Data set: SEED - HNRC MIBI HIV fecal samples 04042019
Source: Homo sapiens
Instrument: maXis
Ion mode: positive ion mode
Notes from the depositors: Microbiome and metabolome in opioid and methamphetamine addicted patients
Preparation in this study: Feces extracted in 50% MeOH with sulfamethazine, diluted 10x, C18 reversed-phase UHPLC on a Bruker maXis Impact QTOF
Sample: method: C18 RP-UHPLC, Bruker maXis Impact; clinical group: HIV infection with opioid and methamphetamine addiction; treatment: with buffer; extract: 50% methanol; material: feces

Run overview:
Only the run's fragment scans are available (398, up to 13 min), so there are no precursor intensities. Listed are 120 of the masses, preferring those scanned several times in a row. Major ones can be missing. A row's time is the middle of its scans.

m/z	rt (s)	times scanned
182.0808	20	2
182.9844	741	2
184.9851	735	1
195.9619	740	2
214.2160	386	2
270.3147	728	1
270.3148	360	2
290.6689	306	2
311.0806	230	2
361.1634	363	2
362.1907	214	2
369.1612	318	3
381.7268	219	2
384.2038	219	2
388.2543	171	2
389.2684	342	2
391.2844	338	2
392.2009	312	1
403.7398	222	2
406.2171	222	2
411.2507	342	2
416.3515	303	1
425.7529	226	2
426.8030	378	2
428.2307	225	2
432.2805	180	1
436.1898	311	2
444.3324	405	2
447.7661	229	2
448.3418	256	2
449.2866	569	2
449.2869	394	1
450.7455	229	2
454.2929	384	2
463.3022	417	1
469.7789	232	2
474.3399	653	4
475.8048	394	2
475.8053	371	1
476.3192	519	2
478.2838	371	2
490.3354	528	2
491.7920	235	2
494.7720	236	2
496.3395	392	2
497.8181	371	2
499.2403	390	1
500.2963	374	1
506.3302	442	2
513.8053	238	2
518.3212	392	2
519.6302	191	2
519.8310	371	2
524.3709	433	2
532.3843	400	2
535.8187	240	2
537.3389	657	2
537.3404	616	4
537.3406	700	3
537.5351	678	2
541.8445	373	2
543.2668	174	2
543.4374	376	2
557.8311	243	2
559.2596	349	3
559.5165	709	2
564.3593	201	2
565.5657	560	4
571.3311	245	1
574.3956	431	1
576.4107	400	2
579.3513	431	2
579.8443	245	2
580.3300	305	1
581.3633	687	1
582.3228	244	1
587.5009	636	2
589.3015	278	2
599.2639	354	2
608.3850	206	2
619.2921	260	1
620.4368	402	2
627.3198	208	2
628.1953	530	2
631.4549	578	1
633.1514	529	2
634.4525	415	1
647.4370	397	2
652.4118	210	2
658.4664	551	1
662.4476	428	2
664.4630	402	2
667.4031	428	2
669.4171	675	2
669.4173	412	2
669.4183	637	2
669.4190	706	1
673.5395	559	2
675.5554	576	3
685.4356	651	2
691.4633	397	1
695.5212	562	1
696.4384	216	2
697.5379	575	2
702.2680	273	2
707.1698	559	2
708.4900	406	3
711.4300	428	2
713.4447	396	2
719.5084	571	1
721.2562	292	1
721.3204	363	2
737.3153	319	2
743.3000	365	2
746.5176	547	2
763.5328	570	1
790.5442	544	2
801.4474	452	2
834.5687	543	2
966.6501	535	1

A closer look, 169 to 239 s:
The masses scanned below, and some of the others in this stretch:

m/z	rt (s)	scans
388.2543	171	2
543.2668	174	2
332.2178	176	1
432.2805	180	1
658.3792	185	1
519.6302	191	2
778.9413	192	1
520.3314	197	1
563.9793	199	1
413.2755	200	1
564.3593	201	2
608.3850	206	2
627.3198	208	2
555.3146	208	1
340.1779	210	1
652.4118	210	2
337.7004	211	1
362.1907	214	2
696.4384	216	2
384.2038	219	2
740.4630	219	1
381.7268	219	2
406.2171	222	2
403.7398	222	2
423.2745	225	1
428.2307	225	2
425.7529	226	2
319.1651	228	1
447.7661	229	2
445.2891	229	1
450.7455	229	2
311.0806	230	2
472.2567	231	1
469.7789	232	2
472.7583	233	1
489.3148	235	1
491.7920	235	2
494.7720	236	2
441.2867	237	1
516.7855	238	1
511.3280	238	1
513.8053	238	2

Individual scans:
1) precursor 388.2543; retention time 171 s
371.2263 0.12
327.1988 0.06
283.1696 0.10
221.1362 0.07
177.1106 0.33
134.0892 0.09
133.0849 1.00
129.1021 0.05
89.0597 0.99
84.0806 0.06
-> Likely Octaethylene glycol, OCCOCCOCCOCCOCCOCCOCCOCCO (C16H34O9, [M+NH4]+). Confidence 0.88. Class: Organooxygen compounds.
Fragment ions:
m/z 89.0597 C4H9O2+ from *CCOCCO
m/z 133.0849 C6H13O3+ from *CCOCCOCCO
m/z 371.2263 C16H35O9+ loss of NH3
Chance of each structure for C16H34O9 [M+NH4]+:
Octaethylene glycol, OCCOCCOCCOCCOCCOCCOCCOCCO (0.88)
something else (0.12)

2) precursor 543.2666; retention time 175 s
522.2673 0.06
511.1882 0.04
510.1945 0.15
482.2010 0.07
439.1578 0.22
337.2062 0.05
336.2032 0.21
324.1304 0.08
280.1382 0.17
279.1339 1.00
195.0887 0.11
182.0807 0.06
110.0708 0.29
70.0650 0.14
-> By mass alone: 110.0708 C5H8N3+, 70.0650 C4H8N+. Commonly read as 110.0708 (histidine immonium), though other structures fit.

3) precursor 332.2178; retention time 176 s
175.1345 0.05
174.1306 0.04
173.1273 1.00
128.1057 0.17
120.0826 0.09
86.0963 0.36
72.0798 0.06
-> Likely formula C15H29N3O5 ([M+H]+, ion C15H30N3O5+). Confidence 0.96. Class: Carboxylic acids and derivatives.
Fragment ions:
m/z 72.0798 C4H10N+
m/z 86.0963 C5H12N+
m/z 173.1273 C8H17N2O2+
Chance of each structure for C15H29N3O5 [M+H]+:
Ser-Ile-Ile, CCC(C)C(NC(=O)C(NC(=O)C(N)CO)C(C)CC)C(=O)O (0.16)
Ser-Ile-Leu, CCC(C)C(NC(=O)C(N)CO)C(=O)NC(CC(C)C)C(=O)O (0.10)
Ser-Leu-Leu, CC(C)CC(NC(=O)C(CC(C)C)NC(=O)C(N)CO)C(=O)O (0.04)
Ser-Leu-Ile, CCC(C)C(NC(=O)C(CC(C)C)NC(=O)C(N)CO)C(=O)O (0.04)
something else (0.66)

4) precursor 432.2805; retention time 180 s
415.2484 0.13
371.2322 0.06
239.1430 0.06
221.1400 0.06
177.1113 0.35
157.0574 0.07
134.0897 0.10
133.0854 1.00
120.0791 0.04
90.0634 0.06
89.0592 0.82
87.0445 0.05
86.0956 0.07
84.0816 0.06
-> Tentatively Nonaethylene glycol, OCCOCCOCCOCCOCCOCCOCCOCCOCCO (C18H38O10, [M+NH4]+). This ion alone may not settle the call. Confidence 0.56.
Fragment ions:
m/z 87.0445 C4H7O2+
m/z 89.0592 C4H9O2+
m/z 133.0854 C6H13O3+
m/z 177.1113 C8H17O4+

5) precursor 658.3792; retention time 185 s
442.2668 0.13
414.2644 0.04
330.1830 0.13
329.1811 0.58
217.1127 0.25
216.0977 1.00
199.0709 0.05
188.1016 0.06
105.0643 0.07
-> Likely formula C29H51N7O10 ([M+H]+, ion C29H52N7O10+). Confidence 0.97. Class: Polypeptides.
Fragment ions:
m/z 199.0709 C8H11N2O4+

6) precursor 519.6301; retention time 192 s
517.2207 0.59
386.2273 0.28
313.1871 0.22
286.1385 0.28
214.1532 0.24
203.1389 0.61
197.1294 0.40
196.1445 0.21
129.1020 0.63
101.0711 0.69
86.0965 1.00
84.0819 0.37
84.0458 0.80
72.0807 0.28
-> By mass alone: 129.1020 C6H13N2O+, 101.0711 C4H9N2O+, 86.0965 C5H12N+, 72.0807 C4H10N+. Commonly read as 86.0965 (leucine or isoleucine immonium), though other structures fit.

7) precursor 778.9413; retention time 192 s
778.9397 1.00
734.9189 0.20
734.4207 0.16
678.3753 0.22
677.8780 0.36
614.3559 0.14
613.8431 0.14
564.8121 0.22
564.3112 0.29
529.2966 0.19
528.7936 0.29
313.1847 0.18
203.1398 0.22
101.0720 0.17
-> No annotation.

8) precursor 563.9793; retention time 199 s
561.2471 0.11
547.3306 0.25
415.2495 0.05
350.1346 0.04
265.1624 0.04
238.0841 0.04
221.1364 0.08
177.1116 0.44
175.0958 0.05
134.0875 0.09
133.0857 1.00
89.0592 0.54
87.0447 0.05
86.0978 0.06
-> By mass alone: 133.0857 C6H13O3+, 89.0592 C4H9O2+. Commonly read as 133.0857 (polyethylene glycol unit), 89.0592 (polyethylene glycol unit), though other structures fit.

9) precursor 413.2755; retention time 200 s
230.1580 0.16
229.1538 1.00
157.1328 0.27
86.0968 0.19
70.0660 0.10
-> Likely formula C20H36N4O5 ([M+H]+, ion C20H37N4O5+). Confidence 0.99. Class: Polypeptides.
Fragment ions:
m/z 70.0660 C4H8N+
m/z 86.0968 C5H12N+
m/z 157.1328 C8H17N2O+
m/z 229.1538 C11H21N2O3+

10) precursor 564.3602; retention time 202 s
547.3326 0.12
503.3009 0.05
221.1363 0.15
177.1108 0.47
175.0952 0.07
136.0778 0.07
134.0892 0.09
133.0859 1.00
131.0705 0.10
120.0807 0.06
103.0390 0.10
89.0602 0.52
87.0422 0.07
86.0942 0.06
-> Likely dodecaethylene glycol, OCCOCCOCCOCCOCCOCCOCCOCCOCCOCCOCCOCCO (C24H50O13, [M+NH4]+). A better scan would help confirm this. Confidence 0.75.
Fragment ions:
m/z 89.0602 C4H9O2+ from *CCOCCO
m/z 103.0390 C4H7O3+
m/z 131.0705 C6H11O3+
m/z 133.0859 C6H13O3+ from *CCOCCOCCO
m/z 175.0952 C8H15O4+
m/z 177.1108 C8H17O4+ from *CCOCCOCCOCCO
m/z 547.3326 C24H51O13+ loss of NH3
Chance of each structure for C24H50O13 [M+NH4]+:
dodecaethylene glycol, OCCOCCOCCOCCOCCOCCOCCOCCOCCOCCOCCOCCO (0.75)
COC(COCCOCCOCCOCCOCCOCCOCCOCCOCCOCCO)OC (0.05)
OCCOCCOCCOCCOCCOCCCCOCCOCCOCCOCCOCCOO (0.03)
something else (0.17)

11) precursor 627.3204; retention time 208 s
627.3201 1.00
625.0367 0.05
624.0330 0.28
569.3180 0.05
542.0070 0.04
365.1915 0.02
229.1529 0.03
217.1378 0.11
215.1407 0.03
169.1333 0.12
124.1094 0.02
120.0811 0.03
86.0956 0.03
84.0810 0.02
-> By mass alone: 169.1333 C9H17N2O+, 120.0811 C8H10N+, 86.0956 C5H12N+, 84.0810 C5H10N+.

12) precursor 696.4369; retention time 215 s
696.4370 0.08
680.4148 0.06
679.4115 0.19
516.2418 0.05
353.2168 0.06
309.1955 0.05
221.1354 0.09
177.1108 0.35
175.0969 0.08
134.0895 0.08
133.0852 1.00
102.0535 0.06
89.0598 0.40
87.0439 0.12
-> Likely HO-PEG15-OH, OCCOCCOCCOCCOCCOCCOCCOCCOCCOCCOCCOCCOCCOCCOCCO (C30H62O16, [M+NH4]+). Confidence 0.74. Class: Organooxygen compounds.
Fragment ions:
m/z 87.0439 C4H7O2+
m/z 89.0598 C4H9O2+ from *CCOCCO
m/z 133.0852 C6H13O3+ from *CCOCCOCCO
m/z 175.0969 C8H15O4+
m/z 177.1108 C8H17O4+ from *CCOCCOCCOCCO
m/z 353.2168 C16H33O8+ from *CCOCCOCCOCCOCCOCCOCCOCCO
m/z 679.4115 C30H63O16+ loss of NH3
m/z 696.4370 precursor
Chance of each structure for C30H62O16 [M+NH4]+:
HO-PEG15-OH, OCCOCCOCCOCCOCCOCCOCCOCCOCCOCCOCCOCCOCCOCCOCCO (0.74)
something else (0.26)

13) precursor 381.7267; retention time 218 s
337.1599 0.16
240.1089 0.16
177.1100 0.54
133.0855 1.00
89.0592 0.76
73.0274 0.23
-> By mass alone: 133.0855 C6H13O3+, 89.0592 C4H9O2+. Commonly read as 133.0855 (polyethylene glycol unit), 89.0592 (polyethylene glycol unit), though other structures fit.

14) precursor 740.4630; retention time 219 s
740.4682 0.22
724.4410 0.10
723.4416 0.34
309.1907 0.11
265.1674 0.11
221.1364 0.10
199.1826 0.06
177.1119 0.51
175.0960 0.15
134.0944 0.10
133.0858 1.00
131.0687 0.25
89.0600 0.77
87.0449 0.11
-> Tentatively HO-PEG16-OH, OCCOCCOCCOCCOCCOCCOCCOCCOCCOCCOCCOCCOCCOCCOCCOCCO (C32H66O17, [M+NH4]+). Confidence 0.68. Class: Organooxygen compounds.
Fragment ions:
m/z 89.0600 C4H9O2+
m/z 133.0858 C6H13O3+
m/z 175.0960 C8H15O4+
m/z 177.1119 C8H17O4+
m/z 265.1674 C15H23NO3+•
m/z 309.1907 C14H29O7+
m/z 740.4682 precursor
Chance of each structure for C32H66O17 [M+NH4]+:
HO-PEG16-OH, OCCOCCOCCOCCOCCOCCOCCOCCOCCOCCOCCOCCOCCOCCOCCOCCO (0.68)
something else (0.32)

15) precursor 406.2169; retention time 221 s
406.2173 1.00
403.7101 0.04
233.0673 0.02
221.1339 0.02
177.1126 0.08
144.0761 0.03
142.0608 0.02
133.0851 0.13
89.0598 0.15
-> By mass alone: 144.0761 C5H10N3O2+, 142.0608 C5H8N3O2+, 89.0598 C4H9O2+. Commonly read as 89.0598 (polyethylene glycol unit), though other structures fit.

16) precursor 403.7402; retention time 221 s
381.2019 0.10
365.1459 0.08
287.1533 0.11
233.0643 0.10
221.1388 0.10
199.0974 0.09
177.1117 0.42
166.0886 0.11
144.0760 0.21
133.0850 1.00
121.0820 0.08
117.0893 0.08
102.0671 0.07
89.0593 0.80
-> By mass alone: 144.0760 C5H10N3O2+, 89.0593 C4H9O2+. Commonly read as 89.0593 (polyethylene glycol unit), though other structures fit.

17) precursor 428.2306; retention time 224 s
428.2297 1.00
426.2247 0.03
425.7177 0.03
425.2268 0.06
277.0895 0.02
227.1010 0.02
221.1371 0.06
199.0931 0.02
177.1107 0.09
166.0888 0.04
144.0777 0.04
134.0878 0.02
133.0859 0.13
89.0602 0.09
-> By mass alone: 133.0859 C6H13O3+, 89.0602 C4H9O2+. Commonly read as 133.0859 (polyethylene glycol unit), 89.0602 (polyethylene glycol unit), though other structures fit.

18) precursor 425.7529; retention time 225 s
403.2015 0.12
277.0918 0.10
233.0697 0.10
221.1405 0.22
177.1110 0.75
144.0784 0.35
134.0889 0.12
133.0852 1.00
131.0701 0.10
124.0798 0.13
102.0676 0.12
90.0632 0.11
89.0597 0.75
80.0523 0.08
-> By mass alone: 131.0701 C6H11O3+, 89.0597 C4H9O2+. Commonly read as 89.0597 (polyethylene glycol unit), though other structures fit.

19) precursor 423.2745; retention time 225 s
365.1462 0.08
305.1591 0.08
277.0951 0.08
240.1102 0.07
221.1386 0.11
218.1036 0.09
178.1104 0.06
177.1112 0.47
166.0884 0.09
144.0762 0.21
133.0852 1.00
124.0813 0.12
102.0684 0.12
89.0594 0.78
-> Best ion formula, uncertain: C25H35N4O2+. This ion alone may not settle the call. Confidence 0.58.
Fragment ions:
m/z 144.0762 C5H10N3O2+

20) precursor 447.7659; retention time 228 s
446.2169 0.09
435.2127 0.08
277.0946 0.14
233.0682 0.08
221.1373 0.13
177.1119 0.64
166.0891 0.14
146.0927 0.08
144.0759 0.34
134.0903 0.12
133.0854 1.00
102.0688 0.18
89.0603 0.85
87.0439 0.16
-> By mass alone: 144.0759 C5H10N3O2+, 89.0603 C4H9O2+, 87.0439 C4H7O2+. Commonly read as 89.0603 (polyethylene glycol unit), though other structures fit.

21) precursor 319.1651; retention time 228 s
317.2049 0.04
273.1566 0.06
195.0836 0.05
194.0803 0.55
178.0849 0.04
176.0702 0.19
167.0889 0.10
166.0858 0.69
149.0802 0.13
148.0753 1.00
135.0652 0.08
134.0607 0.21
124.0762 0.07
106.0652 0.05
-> Likely formula C17H22N2O4 ([M+H]+, ion C17H23N2O4+). Confidence 0.88.
Fragment ions:
m/z 106.0652 C7H8N+
m/z 124.0762 C7H10NO+
m/z 134.0607 C8H8NO+
m/z 148.0753 C9H10NO+
m/z 166.0858 C9H12NO2+
m/z 176.0702 C10H10NO2+
m/z 178.0849 C10H12NO2+
m/z 194.0803 C10H12NO3+

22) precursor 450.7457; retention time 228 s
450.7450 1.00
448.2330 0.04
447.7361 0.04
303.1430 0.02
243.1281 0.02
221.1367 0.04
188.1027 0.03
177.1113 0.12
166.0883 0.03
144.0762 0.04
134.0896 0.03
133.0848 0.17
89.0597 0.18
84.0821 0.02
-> By mass alone: 144.0762 C5H10N3O2+, 89.0597 C4H9O2+. Commonly read as 89.0597 (polyethylene glycol unit), though other structures fit.

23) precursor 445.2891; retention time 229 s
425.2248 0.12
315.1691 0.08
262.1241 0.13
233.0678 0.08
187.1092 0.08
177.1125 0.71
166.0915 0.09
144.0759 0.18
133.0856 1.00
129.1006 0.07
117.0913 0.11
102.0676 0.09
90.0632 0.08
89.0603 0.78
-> By mass alone: 144.0759 C5H10N3O2+, 133.0856 C6H13O3+, 117.0913 C6H13O2+, 89.0603 C4H9O2+. Commonly read as 133.0856 (polyethylene glycol unit), 89.0603 (polyethylene glycol unit), though other structures fit.

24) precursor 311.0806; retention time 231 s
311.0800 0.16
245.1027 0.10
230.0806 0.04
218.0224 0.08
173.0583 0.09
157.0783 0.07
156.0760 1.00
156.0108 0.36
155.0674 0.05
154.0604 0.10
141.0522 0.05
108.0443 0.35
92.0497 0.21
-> Likely Sulfadimethoxine, COc1cc(NS(=O)(=O)c2ccc(N)cc2)nc(OC)n1 (C12H14N4O4S, [M+H]+). Confidence 0.79. Class: Benzene and substituted derivatives.
Fragment ions:
m/z 92.0497 C6H6N+ from *c1ccc(N)cc1
m/z 108.0443 C6H6NO+
m/z 154.0604 C6H8N3O2+ from *Nc1cc(OC)nc(OC)n1
m/z 156.0108 C6H6NO2S+ from *S(=O)(=O)c1ccc(N)cc1
m/z 156.0760 C6H10N3O2+ from *Nc1cc(OC)nc(OC)n1
m/z 218.0224 C6H8N3O4S+ from *S(=O)(=O)Nc1cc(OC)nc(OC)n1
m/z 245.1027 C12H13N4O2+ loss of H2O2S
m/z 311.0800 precursor
Chance of each structure for C12H14N4O4S [M+H]+:
Sulfadimethoxine, COc1cc(NS(=O)(=O)c2ccc(N)cc2)nc(OC)n1 (0.79)
sulphamoprine, COc1cc(OC)nc(NS(=O)(=O)c2ccc(N)cc2)n1 (0.09)
Sulfadoxine, COc1ncnc(NS(=O)(=O)c2ccc(N)cc2)c1OC (0.05)
something else (0.07)

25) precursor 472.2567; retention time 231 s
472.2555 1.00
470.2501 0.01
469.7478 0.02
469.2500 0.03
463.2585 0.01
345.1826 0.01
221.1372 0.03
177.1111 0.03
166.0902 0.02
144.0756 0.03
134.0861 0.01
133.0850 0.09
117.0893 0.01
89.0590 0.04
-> Best ion formula, uncertain: C27H35N3NaO3+. This ion alone may not settle the call. Confidence 0.66.
Fragment ions:
m/z 144.0756 C5H10N3O2+

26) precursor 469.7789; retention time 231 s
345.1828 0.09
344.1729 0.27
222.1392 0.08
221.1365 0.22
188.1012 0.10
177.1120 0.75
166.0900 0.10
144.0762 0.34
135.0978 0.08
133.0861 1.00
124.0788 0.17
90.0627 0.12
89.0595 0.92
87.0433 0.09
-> By mass alone: 144.0762 C5H10N3O2+, 133.0861 C6H13O3+, 89.0595 C4H9O2+, 87.0433 C4H7O2+. Commonly read as 133.0861 (polyethylene glycol unit), 89.0595 (polyethylene glycol unit), though other structures fit.

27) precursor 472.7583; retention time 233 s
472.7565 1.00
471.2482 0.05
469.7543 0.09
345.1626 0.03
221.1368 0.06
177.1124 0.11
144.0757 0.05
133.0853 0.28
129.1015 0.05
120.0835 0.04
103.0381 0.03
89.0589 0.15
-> By mass alone: 144.0757 C5H10N3O2+, 103.0381 C4H7O3+, 89.0589 C4H9O2+. Commonly read as 89.0589 (polyethylene glycol unit), though other structures fit.

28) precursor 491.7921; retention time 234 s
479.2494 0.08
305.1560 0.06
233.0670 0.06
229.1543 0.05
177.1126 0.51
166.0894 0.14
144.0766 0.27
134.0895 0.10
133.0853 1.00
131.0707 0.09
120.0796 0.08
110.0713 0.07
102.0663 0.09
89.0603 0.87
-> By mass alone: 144.0766 C5H10N3O2+, 131.0707 C6H11O3+, 89.0603 C4H9O2+. Commonly read as 89.0603 (polyethylene glycol unit), though other structures fit.

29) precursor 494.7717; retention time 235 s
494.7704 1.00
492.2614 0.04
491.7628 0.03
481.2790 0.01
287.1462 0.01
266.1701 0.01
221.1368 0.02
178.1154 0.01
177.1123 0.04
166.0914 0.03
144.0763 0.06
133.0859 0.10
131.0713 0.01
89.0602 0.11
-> By mass alone: 144.0763 C5H10N3O2+, 133.0859 C6H13O3+, 89.0602 C4H9O2+. Commonly read as 133.0859 (polyethylene glycol unit), 89.0602 (polyethylene glycol unit), though other structures fit.

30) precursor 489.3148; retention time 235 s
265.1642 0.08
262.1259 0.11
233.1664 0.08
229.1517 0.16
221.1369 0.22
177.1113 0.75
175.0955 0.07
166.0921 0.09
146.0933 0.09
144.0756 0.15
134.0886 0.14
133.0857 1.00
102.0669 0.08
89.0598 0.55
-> By mass alone: 133.0857 C6H13O3+, 89.0598 C4H9O2+. Commonly read as 133.0857 (polyethylene glycol unit), 89.0598 (polyethylene glycol unit), though other structures fit.

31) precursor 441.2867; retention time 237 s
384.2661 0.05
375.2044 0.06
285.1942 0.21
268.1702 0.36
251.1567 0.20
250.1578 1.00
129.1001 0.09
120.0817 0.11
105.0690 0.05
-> Likely formula C25H36N4O3 ([M+H]+, ion C25H37N4O3+). Confidence 0.88. Class: Carboxylic acids and derivatives.
Fragment ions:
m/z 105.0690 C8H9+
m/z 250.1578 C18H20N+
m/z 268.1702 C18H22NO+
m/z 285.1942 C18H25N2O+
Chance of each structure for C25H36N4O3 [M+H]+:
CNC(=O)NC(C(=O)NC(Cc1ccccc1)CC(O)C(N)Cc1ccccc1)C(C)C (in silico) (0.17)
something else (0.83)

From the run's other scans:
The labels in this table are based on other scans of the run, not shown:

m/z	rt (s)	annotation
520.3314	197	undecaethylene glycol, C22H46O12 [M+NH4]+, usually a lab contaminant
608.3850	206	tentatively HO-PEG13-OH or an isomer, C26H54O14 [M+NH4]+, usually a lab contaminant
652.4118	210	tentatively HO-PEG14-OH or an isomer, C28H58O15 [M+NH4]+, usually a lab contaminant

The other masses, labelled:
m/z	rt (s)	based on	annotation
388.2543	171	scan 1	likely Octaethylene glycol, C16H34O9 [M+NH4]+, usually a lab contaminant
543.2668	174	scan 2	unassigned
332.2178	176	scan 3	probably C15H29N3O5 [M+H]+
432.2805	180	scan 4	tentatively Nonaethylene glycol, C18H38O10 [M+NH4]+, usually a lab contaminant
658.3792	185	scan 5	probably C29H51N7O10 [M+H]+
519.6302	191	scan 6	unassigned
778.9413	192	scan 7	unassigned
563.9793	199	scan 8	unassigned
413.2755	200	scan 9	probably C20H36N4O5 [M+H]+
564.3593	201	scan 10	likely dodecaethylene glycol, C24H50O13 [M+NH4]+, usually a lab contaminant
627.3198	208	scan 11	unassigned
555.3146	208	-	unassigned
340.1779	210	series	probably an ethoxylated polymer, in a series 44.026 Da apart in neutral mass
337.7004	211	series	probably an ethoxylated polymer, in a series 44.026 Da apart in neutral mass
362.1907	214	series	probably an ethoxylated polymer, in a series 44.026 Da apart in neutral mass
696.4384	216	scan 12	likely HO-PEG15-OH, C30H62O16 [M+NH4]+, usually a lab contaminant
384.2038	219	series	probably an ethoxylated polymer, in a series 44.026 Da apart in neutral mass
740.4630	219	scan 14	tentatively HO-PEG16-OH, C32H66O17 [M+NH4]+, usually a lab contaminant
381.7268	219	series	probably an ethoxylated polymer, in a series 44.026 Da apart in neutral mass
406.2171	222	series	probably an ethoxylated polymer, in a series 44.026 Da apart in neutral mass
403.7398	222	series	probably an ethoxylated polymer, in a series 44.026 Da apart in neutral mass
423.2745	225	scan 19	tentatively C25H35N4O2+
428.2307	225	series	probably an ethoxylated polymer, in a series 44.026 Da apart in neutral mass
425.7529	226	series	probably an ethoxylated polymer, in a series 44.026 Da apart in neutral mass
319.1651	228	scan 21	probably C17H22N2O4 [M+H]+
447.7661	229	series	probably an ethoxylated polymer, in a series 44.026 Da apart in neutral mass
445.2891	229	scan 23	unassigned
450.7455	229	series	probably an ethoxylated polymer, in a series 44.026 Da apart in neutral mass
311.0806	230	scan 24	likely Sulfadimethoxine, C12H14N4O4S [M+H]+, often an added standard
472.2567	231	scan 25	tentatively C27H35N3NaO3+
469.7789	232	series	probably an ethoxylated polymer, in a series 44.026 Da apart in neutral mass
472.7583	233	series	probably an ethoxylated polymer, in a series 44.026 Da apart in neutral mass
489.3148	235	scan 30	unassigned
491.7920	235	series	probably an ethoxylated polymer, in a series 44.026 Da apart in neutral mass
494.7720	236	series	probably an ethoxylated polymer, in a series 44.026 Da apart in neutral mass
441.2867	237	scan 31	probably C25H36N4O3 [M+H]+
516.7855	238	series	probably an ethoxylated polymer, in a series 44.026 Da apart in neutral mass
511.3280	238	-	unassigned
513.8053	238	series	probably an ethoxylated polymer, in a series 44.026 Da apart in neutral mass